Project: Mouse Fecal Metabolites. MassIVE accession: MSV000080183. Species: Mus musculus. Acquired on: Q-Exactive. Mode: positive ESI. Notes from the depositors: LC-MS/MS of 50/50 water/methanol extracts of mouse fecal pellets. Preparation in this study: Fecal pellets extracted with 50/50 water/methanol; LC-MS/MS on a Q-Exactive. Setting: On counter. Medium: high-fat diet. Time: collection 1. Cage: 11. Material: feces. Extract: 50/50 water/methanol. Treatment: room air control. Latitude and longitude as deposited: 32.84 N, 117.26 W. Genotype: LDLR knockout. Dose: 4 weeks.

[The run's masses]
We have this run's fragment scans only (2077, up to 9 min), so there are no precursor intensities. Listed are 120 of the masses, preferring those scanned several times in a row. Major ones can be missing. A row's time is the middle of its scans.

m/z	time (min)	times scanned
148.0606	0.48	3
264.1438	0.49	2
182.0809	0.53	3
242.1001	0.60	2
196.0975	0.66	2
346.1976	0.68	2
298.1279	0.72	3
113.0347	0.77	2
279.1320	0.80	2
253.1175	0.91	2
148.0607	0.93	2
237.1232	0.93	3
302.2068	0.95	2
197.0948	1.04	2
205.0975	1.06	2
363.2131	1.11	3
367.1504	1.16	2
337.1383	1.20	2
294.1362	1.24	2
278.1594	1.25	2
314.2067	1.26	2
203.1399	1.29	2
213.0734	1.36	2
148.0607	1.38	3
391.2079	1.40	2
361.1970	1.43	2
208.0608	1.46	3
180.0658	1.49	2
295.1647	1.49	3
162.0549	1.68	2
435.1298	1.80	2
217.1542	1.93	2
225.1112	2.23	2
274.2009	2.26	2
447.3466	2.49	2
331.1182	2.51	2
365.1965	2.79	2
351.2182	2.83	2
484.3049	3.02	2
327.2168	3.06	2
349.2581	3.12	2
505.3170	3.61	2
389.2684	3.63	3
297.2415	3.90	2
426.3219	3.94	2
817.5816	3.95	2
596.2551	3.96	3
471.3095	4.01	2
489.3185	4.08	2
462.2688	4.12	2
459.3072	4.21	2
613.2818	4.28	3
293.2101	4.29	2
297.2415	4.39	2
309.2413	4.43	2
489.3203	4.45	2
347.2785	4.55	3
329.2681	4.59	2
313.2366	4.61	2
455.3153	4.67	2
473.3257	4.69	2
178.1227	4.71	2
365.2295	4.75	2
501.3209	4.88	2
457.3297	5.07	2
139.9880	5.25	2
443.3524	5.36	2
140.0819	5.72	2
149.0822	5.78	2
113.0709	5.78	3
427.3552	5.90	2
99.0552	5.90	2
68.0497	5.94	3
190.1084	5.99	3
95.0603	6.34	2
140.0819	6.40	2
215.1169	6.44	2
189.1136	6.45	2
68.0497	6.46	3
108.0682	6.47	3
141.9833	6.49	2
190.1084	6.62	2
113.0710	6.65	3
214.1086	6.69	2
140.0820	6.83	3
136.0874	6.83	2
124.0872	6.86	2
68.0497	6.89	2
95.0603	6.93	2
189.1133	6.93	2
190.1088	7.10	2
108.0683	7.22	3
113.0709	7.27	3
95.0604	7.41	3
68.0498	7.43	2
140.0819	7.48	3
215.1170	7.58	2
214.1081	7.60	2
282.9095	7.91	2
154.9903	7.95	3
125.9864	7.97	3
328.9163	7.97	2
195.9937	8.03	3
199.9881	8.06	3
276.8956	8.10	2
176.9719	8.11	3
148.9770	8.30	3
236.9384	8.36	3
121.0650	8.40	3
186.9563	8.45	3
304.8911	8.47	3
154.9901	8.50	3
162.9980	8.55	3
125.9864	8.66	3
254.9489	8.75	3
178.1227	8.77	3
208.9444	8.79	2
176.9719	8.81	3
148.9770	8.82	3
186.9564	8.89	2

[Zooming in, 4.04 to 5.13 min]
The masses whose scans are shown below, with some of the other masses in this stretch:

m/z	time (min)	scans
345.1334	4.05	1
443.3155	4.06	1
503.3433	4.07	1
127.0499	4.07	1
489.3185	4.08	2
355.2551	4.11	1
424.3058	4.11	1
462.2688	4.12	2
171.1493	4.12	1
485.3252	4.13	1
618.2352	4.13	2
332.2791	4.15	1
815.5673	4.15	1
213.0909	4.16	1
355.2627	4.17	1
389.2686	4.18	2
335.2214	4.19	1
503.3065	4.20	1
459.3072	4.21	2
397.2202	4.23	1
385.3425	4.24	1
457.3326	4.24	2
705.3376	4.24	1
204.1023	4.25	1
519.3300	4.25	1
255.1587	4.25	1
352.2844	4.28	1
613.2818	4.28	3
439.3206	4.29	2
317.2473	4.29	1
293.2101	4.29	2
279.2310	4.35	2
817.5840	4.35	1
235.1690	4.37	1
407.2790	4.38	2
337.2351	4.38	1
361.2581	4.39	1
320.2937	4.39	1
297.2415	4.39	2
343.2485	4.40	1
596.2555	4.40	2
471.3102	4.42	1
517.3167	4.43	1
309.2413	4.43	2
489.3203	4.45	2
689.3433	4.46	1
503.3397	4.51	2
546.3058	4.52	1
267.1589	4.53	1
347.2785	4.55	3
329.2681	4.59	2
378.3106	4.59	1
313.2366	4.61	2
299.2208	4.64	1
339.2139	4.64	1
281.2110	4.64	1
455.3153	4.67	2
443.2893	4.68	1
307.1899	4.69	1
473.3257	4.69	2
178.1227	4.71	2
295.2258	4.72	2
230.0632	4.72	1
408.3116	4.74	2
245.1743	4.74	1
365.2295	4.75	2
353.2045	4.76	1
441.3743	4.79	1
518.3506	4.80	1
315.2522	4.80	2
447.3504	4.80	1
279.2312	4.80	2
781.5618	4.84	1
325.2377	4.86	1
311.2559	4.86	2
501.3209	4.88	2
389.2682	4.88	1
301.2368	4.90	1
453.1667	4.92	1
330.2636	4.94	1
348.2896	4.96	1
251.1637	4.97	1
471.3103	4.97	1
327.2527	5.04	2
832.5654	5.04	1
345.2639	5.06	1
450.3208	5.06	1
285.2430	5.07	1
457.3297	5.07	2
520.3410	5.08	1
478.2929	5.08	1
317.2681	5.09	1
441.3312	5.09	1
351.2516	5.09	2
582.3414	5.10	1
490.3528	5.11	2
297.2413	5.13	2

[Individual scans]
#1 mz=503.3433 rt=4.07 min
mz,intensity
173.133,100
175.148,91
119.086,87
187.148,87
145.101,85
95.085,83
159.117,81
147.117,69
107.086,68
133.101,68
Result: Best ion formula, uncertain: C29H47N2O5+. This ion alone may not settle the call. Estimated probability 0.68.
Peaks:
95.085 C7H11+
107.086 C8H11+
119.086 C9H11+
133.101 C10H13+
145.101 C11H13+
147.117 C11H15+
159.117 C12H15+
173.133 C13H17+
175.148 C13H19+
187.148 C14H19+

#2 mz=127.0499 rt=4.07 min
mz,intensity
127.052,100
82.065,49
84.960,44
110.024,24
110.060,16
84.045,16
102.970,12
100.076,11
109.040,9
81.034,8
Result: Losses from the precursor: NH3 to 110.024, H2O to 109.040, HNCO to 84.045. Fragments with one fitting formula: 110.024 C5H4NO2+, 84.045 C4H6NO+. Often a marker: 84.045 (glutamate or glutamine fragment); isomers are possible.

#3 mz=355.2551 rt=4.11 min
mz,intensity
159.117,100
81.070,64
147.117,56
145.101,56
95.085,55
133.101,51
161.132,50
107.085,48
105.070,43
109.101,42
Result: Fragments with one fitting formula: 147.117 C11H15+, 145.101 C11H13+, 133.101 C10H13+, 109.101 C8H13+, 107.085 C8H11+, 105.070 C8H9+, 95.085 C7H11+, 81.070 C6H9+.

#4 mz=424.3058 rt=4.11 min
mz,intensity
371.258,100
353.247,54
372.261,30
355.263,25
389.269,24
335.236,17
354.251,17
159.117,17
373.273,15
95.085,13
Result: Likely 3-Dehydrocholic acid, CC(CCC(=O)O)C1CCC2C3C(O)CC4CC(=O)CCC4(C)C3CC(O)C12C or a close isomer (C24H38O5, [M+NH4]+). Estimated probability 0.83. Class: Steroids and steroid derivatives.
Possible structures for C24H38O5 [M+NH4]+ (probability):
3-Dehydrocholic acid, CC(CCC(=O)O)C1CCC2C3C(O)CC4CC(=O)CCC4(C)C3CC(O)C12C 37%
none of these 63%
Peaks:
95.085 C7H11+
159.117 C12H15+
335.236 C24H31O+
353.247 C24H33O2+
371.258 C24H35O3+ (loss of 2 H2O + NH3)
389.269 C24H37O4+ (loss of H2O + NH3)

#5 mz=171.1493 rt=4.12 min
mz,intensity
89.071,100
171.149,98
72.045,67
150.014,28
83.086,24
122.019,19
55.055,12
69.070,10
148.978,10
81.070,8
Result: Tentatively 3-Cyclohexyl-1,1-dimethylurea, CN(C)C(=O)NC1CCCCC1 (C9H18N2O, [M+H]+). Estimated probability 0.62.
Possible structures for C9H18N2O [M+H]+ (probability):
3-Cyclohexyl-1,1-dimethylurea, CN(C)C(=O)NC1CCCCC1 62%
none of these 38%
Peaks:
55.055 C4H7+
69.070 C5H9+
72.045 C3H6NO+ (loss of C6H13N)
81.070 C6H9+ (loss of C3H10N2O)
83.086 C6H11+ (loss of C3H8N2O)
89.071 C3H9N2O+ (loss of C6H10)
171.149 precursor

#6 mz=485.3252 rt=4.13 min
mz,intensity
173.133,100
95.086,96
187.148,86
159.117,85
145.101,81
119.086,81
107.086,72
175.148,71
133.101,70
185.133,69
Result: Likely formula C30H44O5 ([M+H]+, ion C30H45O5+). Estimated probability 0.84.
Peaks:
95.086 C7H11+
107.086 C8H11+
119.086 C9H11+
133.101 C10H13+
145.101 C11H13+
159.117 C12H15+
173.133 C13H17+
175.148 C13H19+
185.133 C14H17+
187.148 C14H19+

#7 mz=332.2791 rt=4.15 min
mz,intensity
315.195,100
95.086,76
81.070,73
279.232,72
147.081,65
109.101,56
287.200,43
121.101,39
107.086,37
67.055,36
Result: Best ion formula, uncertain: C18H38NO4+. Estimated probability 0.56.
Peaks:
67.055 C5H7+
81.070 C6H9+
95.086 C7H11+
107.086 C8H11+
109.101 C8H13+
121.101 C9H13+
147.081 C10H11O+
279.232 C18H31O2+ (loss of 2 H2O + NH3)

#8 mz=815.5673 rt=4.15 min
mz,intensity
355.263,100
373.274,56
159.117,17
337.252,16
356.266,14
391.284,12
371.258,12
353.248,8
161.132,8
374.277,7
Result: Fragments with one fitting formula: 161.132 C12H17+, 159.117 C12H15+.

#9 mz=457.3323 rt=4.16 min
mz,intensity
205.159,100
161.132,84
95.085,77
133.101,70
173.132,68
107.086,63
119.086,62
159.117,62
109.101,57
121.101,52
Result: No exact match. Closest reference: 3-Hydroxy-11-ursen-28,13-olide, CC1CCC23CCC4(C)C5(C)CCC6C(C)(C)C(O)CCC6(C)C5C=CC4(OC2=O)C3C1C ([M+H]+ 455.3520), shifted by +1.9793 (+O -CH2). So [M+H]+ of C29H44O4. The scaffold is a hypothesis.
Peaks:
95.085 C7H11+
107.086 C8H11+
109.101 C8H13+
119.086 C9H11+
121.101 C9H13+
133.101 C10H13+
159.117 C12H15+
161.132 C12H17+
173.132 C13H17+
205.159 C14H21O+

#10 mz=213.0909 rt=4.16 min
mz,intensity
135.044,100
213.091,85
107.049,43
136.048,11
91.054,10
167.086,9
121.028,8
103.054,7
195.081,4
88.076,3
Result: Tentatively Pinosylvin, Oc1cc(O)cc(C=Cc2ccccc2)c1 (C14H12O2, [M+H]+). Estimated probability 0.62. Class: Stilbenes.
Possible structures for C14H12O2 [M+H]+ (probability):
Pinosylvin, Oc1cc(O)cc(C=Cc2ccccc2)c1 62%
2-phenyl-2,3-dihydro-1-benzofuran-4-ol, Oc1cccc2c1CC(c1ccccc1)O2 4%
none of these 34%
Peaks:
91.054 C7H7+
103.054 C8H7+
107.049 C7H7O+
121.028 C7H5O2+ (loss of C7H8)
135.044 C8H7O2+ (loss of C6H6)
167.086 C13H11+ (loss of CH2O2)
195.081 C14H11O+ (loss of H2O)
213.091 precursor

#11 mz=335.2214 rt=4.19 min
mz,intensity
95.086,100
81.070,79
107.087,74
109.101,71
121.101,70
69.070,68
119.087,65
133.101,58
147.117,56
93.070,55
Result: Likely formula C20H30O4 ([M+H]+, ion C20H31O4+). A better scan would help confirm this. Estimated probability 0.77.
Peaks:
69.070 C5H9+
81.070 C6H9+
93.070 C7H9+
95.086 C7H11+
107.087 C8H11+
109.101 C8H13+
121.101 C9H13+
133.101 C10H13+
147.117 C11H15+

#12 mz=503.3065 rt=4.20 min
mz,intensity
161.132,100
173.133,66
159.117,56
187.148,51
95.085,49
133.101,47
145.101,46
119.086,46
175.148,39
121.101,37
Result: Fragments with one fitting formula: 173.133 C13H17+, 161.132 C12H17+, 159.117 C12H15+, 145.101 C11H13+, 133.101 C10H13+, 121.101 C9H13+, 119.086 C9H11+, 95.085 C7H11+. Candidate ion formulas, none certain: C22H47O12+, score 0.32.

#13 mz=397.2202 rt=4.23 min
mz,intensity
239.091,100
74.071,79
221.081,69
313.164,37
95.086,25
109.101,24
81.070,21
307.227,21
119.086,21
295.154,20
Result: Fragments with one fitting formula: 119.086 C9H11+, 109.101 C8H13+, 95.086 C7H11+, 81.070 C6H9+, 74.071 C2H8N3+.

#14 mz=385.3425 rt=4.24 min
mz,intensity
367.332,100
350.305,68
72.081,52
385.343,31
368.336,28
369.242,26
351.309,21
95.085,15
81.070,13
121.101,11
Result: Likely formula C22H44N2O3 ([M+H]+, ion C22H45N2O3+). Estimated probability 0.95.
Peaks:
72.081 C4H10N+
81.070 C6H9+
95.085 C7H11+
121.101 C9H13+
350.305 C22H40NO2+ (loss of H2O + NH3)
367.332 C22H43N2O2+ (loss of H2O)
385.343 precursor

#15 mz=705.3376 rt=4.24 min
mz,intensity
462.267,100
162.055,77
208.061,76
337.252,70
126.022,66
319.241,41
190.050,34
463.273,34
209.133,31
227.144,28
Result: No annotation.

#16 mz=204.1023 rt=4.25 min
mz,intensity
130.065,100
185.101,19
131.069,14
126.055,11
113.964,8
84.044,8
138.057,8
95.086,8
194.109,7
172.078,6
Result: Likely formula C12H13NO2 ([M+H]+, ion C12H14NO2+). Estimated probability 0.90.
Possible structures for C12H13NO2 [M+H]+ (probability):
Ethyl 3-indoleacetate, CCOC(=O)Cc1c[nH]c2ccccc12 26%
Methyl 3-(1H-indol-3-yl)propanoate, COC(=O)CCc1c[nH]c2ccccc12 6%
none of these 68%
Peaks:
84.044 C4H6NO+
95.086 C7H11+
126.055 C6H8NO2+ (loss of C6H6)
130.065 C9H8N+ (loss of C3H6O2)

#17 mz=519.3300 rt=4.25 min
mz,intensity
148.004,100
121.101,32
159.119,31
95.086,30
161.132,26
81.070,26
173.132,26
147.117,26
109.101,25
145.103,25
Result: Best ion formula, uncertain: C30H47O7+. A better scan would help confirm this. Much of the strong signal is not assigned to this ion.

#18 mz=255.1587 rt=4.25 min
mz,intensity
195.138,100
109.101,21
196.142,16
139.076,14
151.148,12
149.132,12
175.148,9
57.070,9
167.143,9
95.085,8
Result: Likely formula C14H22O4 ([M+H]+, ion C14H23O4+). Estimated probability 0.89.
Peaks:
57.070 C4H9+
95.085 C7H11+
109.101 C8H13+
139.076 C8H11O2+
149.132 C11H17+
151.148 C11H19+
167.143 C11H19O+ (loss of C3H4O3)
175.148 C13H19+ (loss of CH4O4)
195.138 C12H19O2+ (loss of C2H4O2)

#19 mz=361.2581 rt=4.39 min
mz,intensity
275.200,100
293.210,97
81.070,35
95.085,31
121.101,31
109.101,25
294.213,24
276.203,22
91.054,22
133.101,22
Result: Tentatively the lipid FA 18:1;O4 methyl ester (C19H36O6, [M+H]+). Estimated probability 0.58.
Peaks:
81.070 C6H9+
91.054 C7H7+
95.085 C7H11+
109.101 C8H13+
121.101 C9H13+
133.101 C10H13+
275.200 C18H27O2+
293.210 C18H29O3+

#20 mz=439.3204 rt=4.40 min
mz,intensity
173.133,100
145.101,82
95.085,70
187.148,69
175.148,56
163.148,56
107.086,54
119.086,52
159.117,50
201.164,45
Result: This mass peaks at the same time as that of scan 9, and the two masses fit one molecule, C29H44O4, as [M+H]+ there and [M+H-H2O]+ here. That would make the ion C29H43O3+.
Peaks:
95.085 C7H11+
107.086 C8H11+
119.086 C9H11+
145.101 C11H13+
159.117 C12H15+
163.148 C12H19+
173.133 C13H17+
175.148 C13H19+
187.148 C14H19+
201.164 C15H21+

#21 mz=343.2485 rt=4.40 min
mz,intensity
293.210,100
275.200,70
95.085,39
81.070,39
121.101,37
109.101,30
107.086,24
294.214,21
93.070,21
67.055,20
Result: Comes out with scan 19, and together they fit one molecule, C19H36O6, as [M+H]+ there and [M+H-H2O]+ here. That would make the ion C19H35O5+.
Possible structures for C19H34O5 [M+H]+ (probability):
13-Hydroxy-9-methoxy-10-oxo-11-octadecenoic acid, CCCCCC(O)C=CC(=O)C(CCCCCCCC(=O)O)OC 9%
none of these 91%
Peaks:
67.055 C5H7+
81.070 C6H9+
93.070 C7H9+
95.085 C7H11+
107.086 C8H11+
109.101 C8H13+
121.101 C9H13+
275.200 C18H27O2+
293.210 C18H29O3+

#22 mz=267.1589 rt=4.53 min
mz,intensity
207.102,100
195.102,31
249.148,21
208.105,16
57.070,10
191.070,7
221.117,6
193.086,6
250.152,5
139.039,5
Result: Likely formula C15H22O4 ([M+H]+, ion C15H23O4+). Estimated probability 0.96.
Peaks:
57.070 C4H9+
139.039 C7H7O3+
193.086 C11H13O3+ (loss of C4H10O)
195.102 C11H15O3+ (loss of C4H8O)
207.102 C12H15O3+ (loss of C3H8O)
221.117 C13H17O3+ (loss of C2H6O)
249.148 C15H21O3+ (loss of H2O)

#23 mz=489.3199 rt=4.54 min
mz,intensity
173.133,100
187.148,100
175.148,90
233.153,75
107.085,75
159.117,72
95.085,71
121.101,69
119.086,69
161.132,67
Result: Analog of ilexgeninA (CC1CCC2(C(=O)O)CCC3(C)C(=CCC4C5(C)CCC(O)C(C)(C(=O)O)C5CCC43C)C2C1(C)O); mass difference -14.0157, -CH2. That gives C29H44O6 ([M+H]+). The formula is firmer than the structure.
Peaks:
95.085 C7H11+
107.085 C8H11+
119.086 C9H11+
121.101 C9H13+
159.117 C12H15+
161.132 C12H17+
173.133 C13H17+
175.148 C13H19+
187.148 C14H19+
233.153 C15H21O2+

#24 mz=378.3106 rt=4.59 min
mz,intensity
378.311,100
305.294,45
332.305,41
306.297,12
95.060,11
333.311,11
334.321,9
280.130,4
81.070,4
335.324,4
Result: Likely formula C22H39N3O2 ([M+H]+, ion C22H40N3O2+). Estimated probability 0.93. Class: Carboxylic acids and derivatives.
Possible structures for C22H39N3O2 [M+H]+ (probability):
CCCCCCCCCCCCCCCC1NC(C(=O)O)Cc2[nH]cnc21 (in silico) 19%
none of these 81%
Peaks:
81.070 C6H9+
95.060 C5H7N2+
305.294 C20H37N2+ (loss of C2H3NO2)
332.305 C21H38N3+ (loss of CH2O2)
334.321 C21H40N3+ (loss of CO2)
378.311 precursor

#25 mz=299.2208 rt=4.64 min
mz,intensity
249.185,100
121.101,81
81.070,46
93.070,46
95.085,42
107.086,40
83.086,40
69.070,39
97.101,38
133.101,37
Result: Level 3: related to the [M+H]+ ion of Rangiformic acid, CCCCCCCCCCCCCCC(C(=O)OC)C(CC(=O)O)C(=O)O, with -C4H8O2 (-88.0524 Da). That gives C17H30O4 ([M+H]+). Treat the relationship as a lead only.
Peaks:
69.070 C5H9+
81.070 C6H9+
83.086 C6H11+
93.070 C7H9+
95.085 C7H11+
97.101 C7H13+
107.086 C8H11+
121.101 C9H13+
133.101 C10H13+
249.185 C16H25O2+

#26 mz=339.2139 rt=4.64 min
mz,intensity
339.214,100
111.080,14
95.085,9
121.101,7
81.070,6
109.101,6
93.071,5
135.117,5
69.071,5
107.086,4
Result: Likely formula C17H32O5 ([M+Na]+, ion C17H32NaO5+). Estimated probability 0.92. Class: Fatty Acyls. This ion alone may not settle the call.
Peaks:
69.071 C5H9+
81.070 C6H9+
93.071 C7H9+
95.085 C7H11+
107.086 C8H11+
109.101 C8H13+
111.080 C7H11O+
121.101 C9H13+
135.117 C10H15+
339.214 precursor

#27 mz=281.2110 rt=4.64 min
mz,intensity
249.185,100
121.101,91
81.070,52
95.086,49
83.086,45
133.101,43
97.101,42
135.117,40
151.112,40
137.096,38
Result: Appears at about the same time as scan 25, and the two masses fit one molecule, C17H30O4, as [M+H]+ there and [M+H-H2O]+ here. So this ion is probably C17H29O3+.
Peaks:
81.070 C6H9+
83.086 C6H11+
95.086 C7H11+
97.101 C7H13+
121.101 C9H13+
133.101 C10H13+
135.117 C10H15+
137.096 C9H13O+
151.112 C10H15O+
249.185 C16H25O2+ (loss of CH4O)

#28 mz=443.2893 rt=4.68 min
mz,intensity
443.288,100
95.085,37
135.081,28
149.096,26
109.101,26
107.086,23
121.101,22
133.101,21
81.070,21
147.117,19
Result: Level 4: C26H38N2O4 | [M+H]+.
Peaks:
81.070 C6H9+
95.085 C7H11+
107.086 C8H11+
109.101 C8H13+
121.101 C9H13+
133.101 C10H13+
135.081 C9H11O+
147.117 C11H15+
149.096 C10H13O+
443.288 precursor

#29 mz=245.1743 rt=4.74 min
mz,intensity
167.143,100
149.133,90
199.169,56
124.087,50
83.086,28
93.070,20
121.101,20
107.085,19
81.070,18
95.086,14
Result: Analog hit: Dodecanedioic acid | O=C(O)CCCCCCCCCCC(=O)O | [M+H]+ | delta +14.0157 | +CH2. So [M+H]+ of C13H24O4. The formula is firmer than the structure.
Peaks:
81.070 C6H9+
83.086 C6H11+
93.070 C7H9+
95.086 C7H11+
107.085 C8H11+
121.101 C9H13+
149.133 C11H17+
167.143 C11H19O+ (loss of C2H6O3)
199.169 C12H23O2+ (loss of CH2O2)

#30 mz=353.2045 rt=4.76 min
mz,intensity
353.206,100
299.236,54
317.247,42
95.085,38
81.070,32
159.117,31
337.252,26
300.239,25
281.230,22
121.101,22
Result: Fragments with one fitting formula: 159.117 C12H15+, 121.101 C9H13+, 95.085 C7H11+, 81.070 C6H9+.

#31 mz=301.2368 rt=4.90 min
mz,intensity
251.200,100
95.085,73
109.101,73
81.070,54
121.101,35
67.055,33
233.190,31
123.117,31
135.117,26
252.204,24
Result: Likely formula C17H32O4 ([M+H]+, ion C17H33O4+). Estimated probability 0.98. Class: Fatty Acyls.
Possible structures for C17H32O4 [M+H]+ (probability):
methyl 16-hydroxy-9-oxohexadecanoate, COC(=O)CCCCCCCC(=O)CCCCCCCO 49%
methyl 16-hydroxy-8-oxohexadecanoate, COC(=O)CCCCCCC(=O)CCCCCCCCO 5%
none of these 46%
Peaks:
67.055 C5H7+
81.070 C6H9+
95.085 C7H11+
109.101 C8H13+
121.101 C9H13+
123.117 C9H15+
135.117 C10H15+
233.190 C16H25O+
251.200 C16H27O2+

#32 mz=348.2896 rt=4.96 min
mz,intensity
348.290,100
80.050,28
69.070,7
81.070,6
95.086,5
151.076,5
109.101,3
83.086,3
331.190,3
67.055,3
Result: The ion is C22H38NO2+. Estimated probability 1.00.
Possible structures for C22H38NO2 [M]+ (probability):
17-pyridin-1-ium-1-ylheptadecanoic acid, O=C(O)CCCCCCCCCCCCCCCC[n+]1ccccc1 11%
none of these 89%
Peaks:
67.055 C5H7+
69.070 C5H9+
80.050 C5H6N+
81.070 C6H9+
83.086 C6H11+
95.086 C7H11+
109.101 C8H13+
151.076 C9H11O2+
348.290 precursor

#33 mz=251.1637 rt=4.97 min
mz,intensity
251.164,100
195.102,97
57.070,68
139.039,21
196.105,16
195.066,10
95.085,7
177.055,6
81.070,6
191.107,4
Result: Formula C15H22O3, ion [M+H]+. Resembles 3,5-Di-Tert-Butyl-4-Hydroxybenzoic Acid (CC(C)(C)c1cc(C(=O)O)cc(C(C)(C)C)c1O) but not peak for peak; possibly an isomer. (Benzene and substituted derivatives).
Peaks:
57.070 C4H9+
139.039 C7H7O3+
195.102 C11H15O3+ (loss of C4H8)
251.164 precursor

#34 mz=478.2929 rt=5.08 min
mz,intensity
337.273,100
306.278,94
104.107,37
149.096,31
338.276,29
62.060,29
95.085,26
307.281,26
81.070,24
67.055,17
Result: The ion is C23H45NO7P+. Estimated probability 0.97. Class: Glycerophospholipids.
Peaks:
62.060 C2H8NO+
67.055 C5H7+
81.070 C6H9+
95.085 C7H11+
104.107 C5H14NO+
149.096 C10H13O+
306.278 C20H36NO+
337.273 C21H37O3+

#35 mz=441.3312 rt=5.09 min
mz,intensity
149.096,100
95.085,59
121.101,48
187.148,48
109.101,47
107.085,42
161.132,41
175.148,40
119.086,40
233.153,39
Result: Formula C27H46O3 ([M+Na]+), rings plus double bonds: 5. No structure assigned.
Peaks:
95.085 C7H11+
107.085 C8H11+
109.101 C8H13+
119.086 C9H11+
121.101 C9H13+
149.096 C10H13O+
161.132 C12H17+
175.148 C13H19+
187.148 C14H19+

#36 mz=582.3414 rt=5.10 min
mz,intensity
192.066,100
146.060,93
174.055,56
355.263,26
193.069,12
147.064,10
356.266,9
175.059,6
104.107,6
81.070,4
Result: Likely formula C34H47NO7 ([M+H]+, ion C34H48NO7+). Estimated probability 0.96. Class: Steroids and steroid derivatives.
Possible structures for C34H47NO7 [M+H]+ (probability):
CC(CCC(=O)O)C1CCC2C3C(O)CC4CC(OC(=O)CC5C(=O)Nc6ccccc65)CCC4(C)C3CC(O)C12C (in silico) 17%
none of these 83%
Peaks:
81.070 C6H9+
104.107 C5H14NO+
146.060 C9H8NO+
174.055 C10H8NO2+
192.066 C10H10NO3+
355.263 C24H35O2+

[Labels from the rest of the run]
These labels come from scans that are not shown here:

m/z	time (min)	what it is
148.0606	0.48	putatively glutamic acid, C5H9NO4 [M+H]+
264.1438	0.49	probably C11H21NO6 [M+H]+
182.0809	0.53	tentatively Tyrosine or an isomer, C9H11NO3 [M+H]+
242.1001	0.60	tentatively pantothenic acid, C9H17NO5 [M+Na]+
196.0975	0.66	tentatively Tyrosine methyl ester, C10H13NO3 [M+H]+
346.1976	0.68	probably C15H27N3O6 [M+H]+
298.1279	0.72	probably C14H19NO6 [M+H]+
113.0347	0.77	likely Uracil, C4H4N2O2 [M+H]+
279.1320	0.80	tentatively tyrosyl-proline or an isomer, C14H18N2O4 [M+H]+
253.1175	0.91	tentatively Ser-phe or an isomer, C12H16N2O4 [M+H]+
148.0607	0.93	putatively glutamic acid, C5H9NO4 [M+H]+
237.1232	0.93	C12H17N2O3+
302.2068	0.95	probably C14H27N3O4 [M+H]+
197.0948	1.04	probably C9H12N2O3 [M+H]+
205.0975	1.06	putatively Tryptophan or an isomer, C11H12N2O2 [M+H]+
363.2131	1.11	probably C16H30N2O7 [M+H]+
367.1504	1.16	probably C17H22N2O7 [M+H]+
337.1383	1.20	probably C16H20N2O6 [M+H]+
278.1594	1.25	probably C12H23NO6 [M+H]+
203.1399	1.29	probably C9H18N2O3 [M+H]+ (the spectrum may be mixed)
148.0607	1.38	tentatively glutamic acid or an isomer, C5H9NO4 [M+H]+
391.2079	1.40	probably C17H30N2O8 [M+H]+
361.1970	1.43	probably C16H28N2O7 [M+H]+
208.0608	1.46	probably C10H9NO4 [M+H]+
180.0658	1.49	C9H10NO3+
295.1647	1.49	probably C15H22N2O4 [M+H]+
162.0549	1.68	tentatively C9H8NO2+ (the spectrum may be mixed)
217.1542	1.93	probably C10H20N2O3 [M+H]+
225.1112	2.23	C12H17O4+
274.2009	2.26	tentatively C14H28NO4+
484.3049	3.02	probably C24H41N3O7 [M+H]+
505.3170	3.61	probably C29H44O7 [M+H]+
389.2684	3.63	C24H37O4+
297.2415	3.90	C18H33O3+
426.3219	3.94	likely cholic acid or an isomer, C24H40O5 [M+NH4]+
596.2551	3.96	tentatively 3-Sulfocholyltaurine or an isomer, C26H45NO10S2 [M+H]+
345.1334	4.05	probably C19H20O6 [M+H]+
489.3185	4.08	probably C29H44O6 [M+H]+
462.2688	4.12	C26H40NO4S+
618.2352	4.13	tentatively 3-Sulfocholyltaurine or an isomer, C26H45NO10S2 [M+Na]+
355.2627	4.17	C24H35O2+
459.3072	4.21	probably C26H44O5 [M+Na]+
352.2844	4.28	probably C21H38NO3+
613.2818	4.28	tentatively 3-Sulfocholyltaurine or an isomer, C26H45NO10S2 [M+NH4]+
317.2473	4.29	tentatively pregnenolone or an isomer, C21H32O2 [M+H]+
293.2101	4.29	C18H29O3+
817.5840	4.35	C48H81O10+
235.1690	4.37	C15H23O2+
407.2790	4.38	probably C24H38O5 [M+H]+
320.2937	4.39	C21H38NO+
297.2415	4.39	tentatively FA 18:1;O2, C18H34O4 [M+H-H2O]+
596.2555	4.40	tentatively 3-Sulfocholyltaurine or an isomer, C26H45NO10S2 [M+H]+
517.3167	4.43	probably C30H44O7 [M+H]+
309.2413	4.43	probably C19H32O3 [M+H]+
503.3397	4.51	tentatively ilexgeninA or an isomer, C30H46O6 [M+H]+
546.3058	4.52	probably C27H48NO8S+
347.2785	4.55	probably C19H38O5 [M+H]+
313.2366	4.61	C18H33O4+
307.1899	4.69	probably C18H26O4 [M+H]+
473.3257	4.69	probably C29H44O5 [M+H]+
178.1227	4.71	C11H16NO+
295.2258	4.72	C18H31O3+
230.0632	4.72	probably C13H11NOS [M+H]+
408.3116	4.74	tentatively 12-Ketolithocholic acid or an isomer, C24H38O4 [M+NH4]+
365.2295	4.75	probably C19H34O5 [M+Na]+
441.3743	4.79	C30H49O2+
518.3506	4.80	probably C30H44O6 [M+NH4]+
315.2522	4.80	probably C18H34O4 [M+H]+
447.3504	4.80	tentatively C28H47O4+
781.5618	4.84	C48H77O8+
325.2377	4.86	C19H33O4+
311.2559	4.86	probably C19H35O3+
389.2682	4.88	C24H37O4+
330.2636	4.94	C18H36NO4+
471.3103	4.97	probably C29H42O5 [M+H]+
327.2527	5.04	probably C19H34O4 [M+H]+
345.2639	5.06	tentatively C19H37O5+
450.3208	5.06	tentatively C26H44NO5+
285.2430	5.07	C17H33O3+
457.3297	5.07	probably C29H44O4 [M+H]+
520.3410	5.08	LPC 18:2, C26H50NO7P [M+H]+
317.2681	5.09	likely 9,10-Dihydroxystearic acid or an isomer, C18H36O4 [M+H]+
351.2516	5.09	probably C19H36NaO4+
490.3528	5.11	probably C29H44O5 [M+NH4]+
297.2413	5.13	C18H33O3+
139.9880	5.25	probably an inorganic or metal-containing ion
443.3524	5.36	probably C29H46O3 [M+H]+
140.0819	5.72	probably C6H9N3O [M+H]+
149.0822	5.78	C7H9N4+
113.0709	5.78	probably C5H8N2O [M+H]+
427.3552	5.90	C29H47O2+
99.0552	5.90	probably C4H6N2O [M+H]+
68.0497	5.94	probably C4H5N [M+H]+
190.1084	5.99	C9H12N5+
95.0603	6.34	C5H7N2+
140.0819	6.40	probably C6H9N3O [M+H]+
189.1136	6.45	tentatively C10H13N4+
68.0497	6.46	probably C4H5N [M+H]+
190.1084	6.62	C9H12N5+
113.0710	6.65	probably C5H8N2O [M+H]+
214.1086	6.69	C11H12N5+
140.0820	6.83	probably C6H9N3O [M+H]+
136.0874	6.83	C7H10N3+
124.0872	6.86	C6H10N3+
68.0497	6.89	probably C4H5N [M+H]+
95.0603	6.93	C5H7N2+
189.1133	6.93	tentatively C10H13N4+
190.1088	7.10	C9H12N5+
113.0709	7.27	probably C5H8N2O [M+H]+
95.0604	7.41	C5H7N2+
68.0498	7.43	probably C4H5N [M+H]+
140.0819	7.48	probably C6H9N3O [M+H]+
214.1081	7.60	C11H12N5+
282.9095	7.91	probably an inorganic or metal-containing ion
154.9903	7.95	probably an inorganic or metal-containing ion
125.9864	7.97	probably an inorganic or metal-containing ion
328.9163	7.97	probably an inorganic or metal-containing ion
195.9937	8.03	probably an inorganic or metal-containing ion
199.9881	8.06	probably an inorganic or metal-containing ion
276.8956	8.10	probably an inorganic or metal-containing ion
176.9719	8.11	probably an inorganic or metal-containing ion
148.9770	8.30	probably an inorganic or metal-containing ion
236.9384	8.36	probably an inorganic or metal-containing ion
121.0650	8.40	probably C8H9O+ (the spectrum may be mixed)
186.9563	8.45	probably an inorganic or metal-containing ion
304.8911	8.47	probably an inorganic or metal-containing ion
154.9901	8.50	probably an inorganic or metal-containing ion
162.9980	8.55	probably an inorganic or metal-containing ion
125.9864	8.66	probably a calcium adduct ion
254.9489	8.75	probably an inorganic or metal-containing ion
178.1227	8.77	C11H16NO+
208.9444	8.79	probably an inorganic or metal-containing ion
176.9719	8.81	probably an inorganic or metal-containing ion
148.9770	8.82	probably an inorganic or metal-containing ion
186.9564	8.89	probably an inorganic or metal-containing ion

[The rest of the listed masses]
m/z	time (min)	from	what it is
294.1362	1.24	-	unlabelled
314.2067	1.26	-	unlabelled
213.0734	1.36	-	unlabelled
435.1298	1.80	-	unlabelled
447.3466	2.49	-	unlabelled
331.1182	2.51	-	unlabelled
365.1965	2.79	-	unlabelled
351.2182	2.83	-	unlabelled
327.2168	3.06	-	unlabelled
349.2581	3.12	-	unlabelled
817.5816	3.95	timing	probably [2M+H]+ of the molecule that gives 426.3219 (likely cholic acid or an isomer)
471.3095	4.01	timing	probably [M+H-H2O]+ of the molecule that gives 489.3185 (C29H44O6)
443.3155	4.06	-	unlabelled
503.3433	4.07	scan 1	tentatively C29H47N2O5+
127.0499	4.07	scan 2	unlabelled
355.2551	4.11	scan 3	unlabelled
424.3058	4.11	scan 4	likely 3-Dehydrocholic acid or an isomer, C24H38O5 [M+NH4]+
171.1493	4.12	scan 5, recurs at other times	tentatively 3-Cyclohexyl-1,1-dimethylurea, C9H18N2O [M+H]+ (perhaps background, or a peak's tail)
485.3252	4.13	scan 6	probably C30H44O5 [M+H]+
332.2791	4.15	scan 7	tentatively C18H38NO4+
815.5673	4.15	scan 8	unlabelled
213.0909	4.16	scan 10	tentatively Pinosylvin, C14H12O2 [M+H]+
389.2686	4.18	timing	probably [M+H-H2O]+ of the molecule that gives 424.3058 (likely 3-Dehydrocholic acid or an isomer)
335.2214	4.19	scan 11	probably C20H30O4 [M+H]+
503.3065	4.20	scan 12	unlabelled
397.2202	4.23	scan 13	unlabelled
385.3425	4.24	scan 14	probably C22H44N2O3 [M+H]+
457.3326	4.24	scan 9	probably C29H44O4 [M+H]+
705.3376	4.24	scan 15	unlabelled
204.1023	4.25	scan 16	probably C12H13NO2 [M+H]+
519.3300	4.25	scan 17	tentatively C30H47O7+ (the spectrum may be mixed)
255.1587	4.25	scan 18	probably C14H22O4 [M+H]+
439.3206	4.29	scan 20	probably C29H42O3 [M+H]+
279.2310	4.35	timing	probably [M+H-2H2O]+ of the molecule that gives 297.2415 (tentatively FA 18:1;O2)
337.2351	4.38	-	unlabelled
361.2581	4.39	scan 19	tentatively FA 18:1;O4 methyl ester, C19H36O6 [M+H]+
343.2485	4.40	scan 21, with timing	probably [M+H-H2O]+ of the molecule that gives 361.2581 (tentatively FA 18:1;O4 methyl ester)
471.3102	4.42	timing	probably [M+H-H2O]+ of the molecule that gives 489.3203 (C29H44O6)
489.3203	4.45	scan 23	probably C29H44O6 [M+H]+
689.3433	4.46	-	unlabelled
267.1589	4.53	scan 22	probably C15H22O4 [M+H]+
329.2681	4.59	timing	probably [M+H-H2O]+ of the molecule that gives 347.2785 (C19H38O5)
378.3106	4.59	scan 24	probably C22H39N3O2 [M+H]+
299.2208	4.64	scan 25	probably C17H30O4 [M+H]+
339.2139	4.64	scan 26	probably C17H32O5 [M+Na]+
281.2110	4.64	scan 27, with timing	probably [M+H-H2O]+ of the molecule that gives 299.2208 (C17H30O4)
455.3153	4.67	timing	probably [M+H-H2O]+ of the molecule that gives 473.3257 (C29H44O5)
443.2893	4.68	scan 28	probably C26H38N2O4 [M+H]+
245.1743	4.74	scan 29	probably C13H24O4 [M+H]+
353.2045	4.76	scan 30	unlabelled
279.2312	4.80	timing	probably [M+H-2H2O]+ of the molecule that gives 315.2522 (C18H34O4)
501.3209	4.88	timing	probably [M+H]+ of the molecule that gives 518.3506 (C30H44O6)
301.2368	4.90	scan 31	probably C17H32O4 [M+H]+
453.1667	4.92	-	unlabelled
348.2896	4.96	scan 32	C22H38NO2+
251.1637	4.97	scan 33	tentatively 3,5-Di-Tert-Butyl-4-Hydroxybenzoic Acid or an isomer, C15H22O3 [M+H]+, usually a lab contaminant
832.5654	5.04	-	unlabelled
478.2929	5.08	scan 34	C23H45NO7P+
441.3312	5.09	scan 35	probably C27H46O3 [M+Na]+
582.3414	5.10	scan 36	probably C34H47NO7 [M+H]+
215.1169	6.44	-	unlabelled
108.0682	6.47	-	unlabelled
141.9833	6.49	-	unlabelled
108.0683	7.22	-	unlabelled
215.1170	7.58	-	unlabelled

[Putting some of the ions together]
- At 3.94 min, 2 masses probably come from one molecule, likely cholic acid or an isomer (C24H40O5): 426.3219 [M+NH4]+ and 817.5816 [2M+H]+.
- At 4.08 min, 2 masses probably come from one molecule, C29H44O6: 489.3185 [M+H]+ and 471.3095 [M+H-H2O]+.
- At 4.11 min, 2 masses probably come from one molecule, likely 3-Dehydrocholic acid or an isomer (C24H38O5): 424.3058 [M+NH4]+ and 389.2686 [M+H-H2O]+.
- At 4.39 min, 2 masses probably come from one molecule, tentatively FA 18:1;O4 methyl ester (C19H36O6): 361.2581 [M+H]+ and 343.2485 [M+H-H2O]+.
- At 4.39 min, 2 masses probably come from one molecule, tentatively FA 18:1;O2 (C18H34O4): 297.2415 [M+H-H2O]+ and 279.2310 [M+H-2H2O]+.
- At 4.45 min, 2 masses probably come from one molecule, C29H44O6: 489.3203 [M+H]+ and 471.3102 [M+H-H2O]+.
- At 4.55 min, 2 masses probably come from one molecule, C19H38O5: 347.2785 [M+H]+ and 329.2681 [M+H-H2O]+.
- At 4.64 min, 2 masses probably come from one molecule, C17H30O4: 299.2208 [M+H]+ and 281.2110 [M+H-H2O]+.
- At 4.69 min, 2 masses probably come from one molecule, C29H44O5: 473.3257 [M+H]+ and 455.3153 [M+H-H2O]+.
- At 4.80 min, 2 masses probably come from one molecule, C30H44O6: 518.3506 [M+NH4]+ and 501.3209 [M+H]+.
- At 4.80 min, 2 masses probably come from one molecule, C18H34O4: 315.2522 [M+H]+ and 279.2312 [M+H-2H2O]+.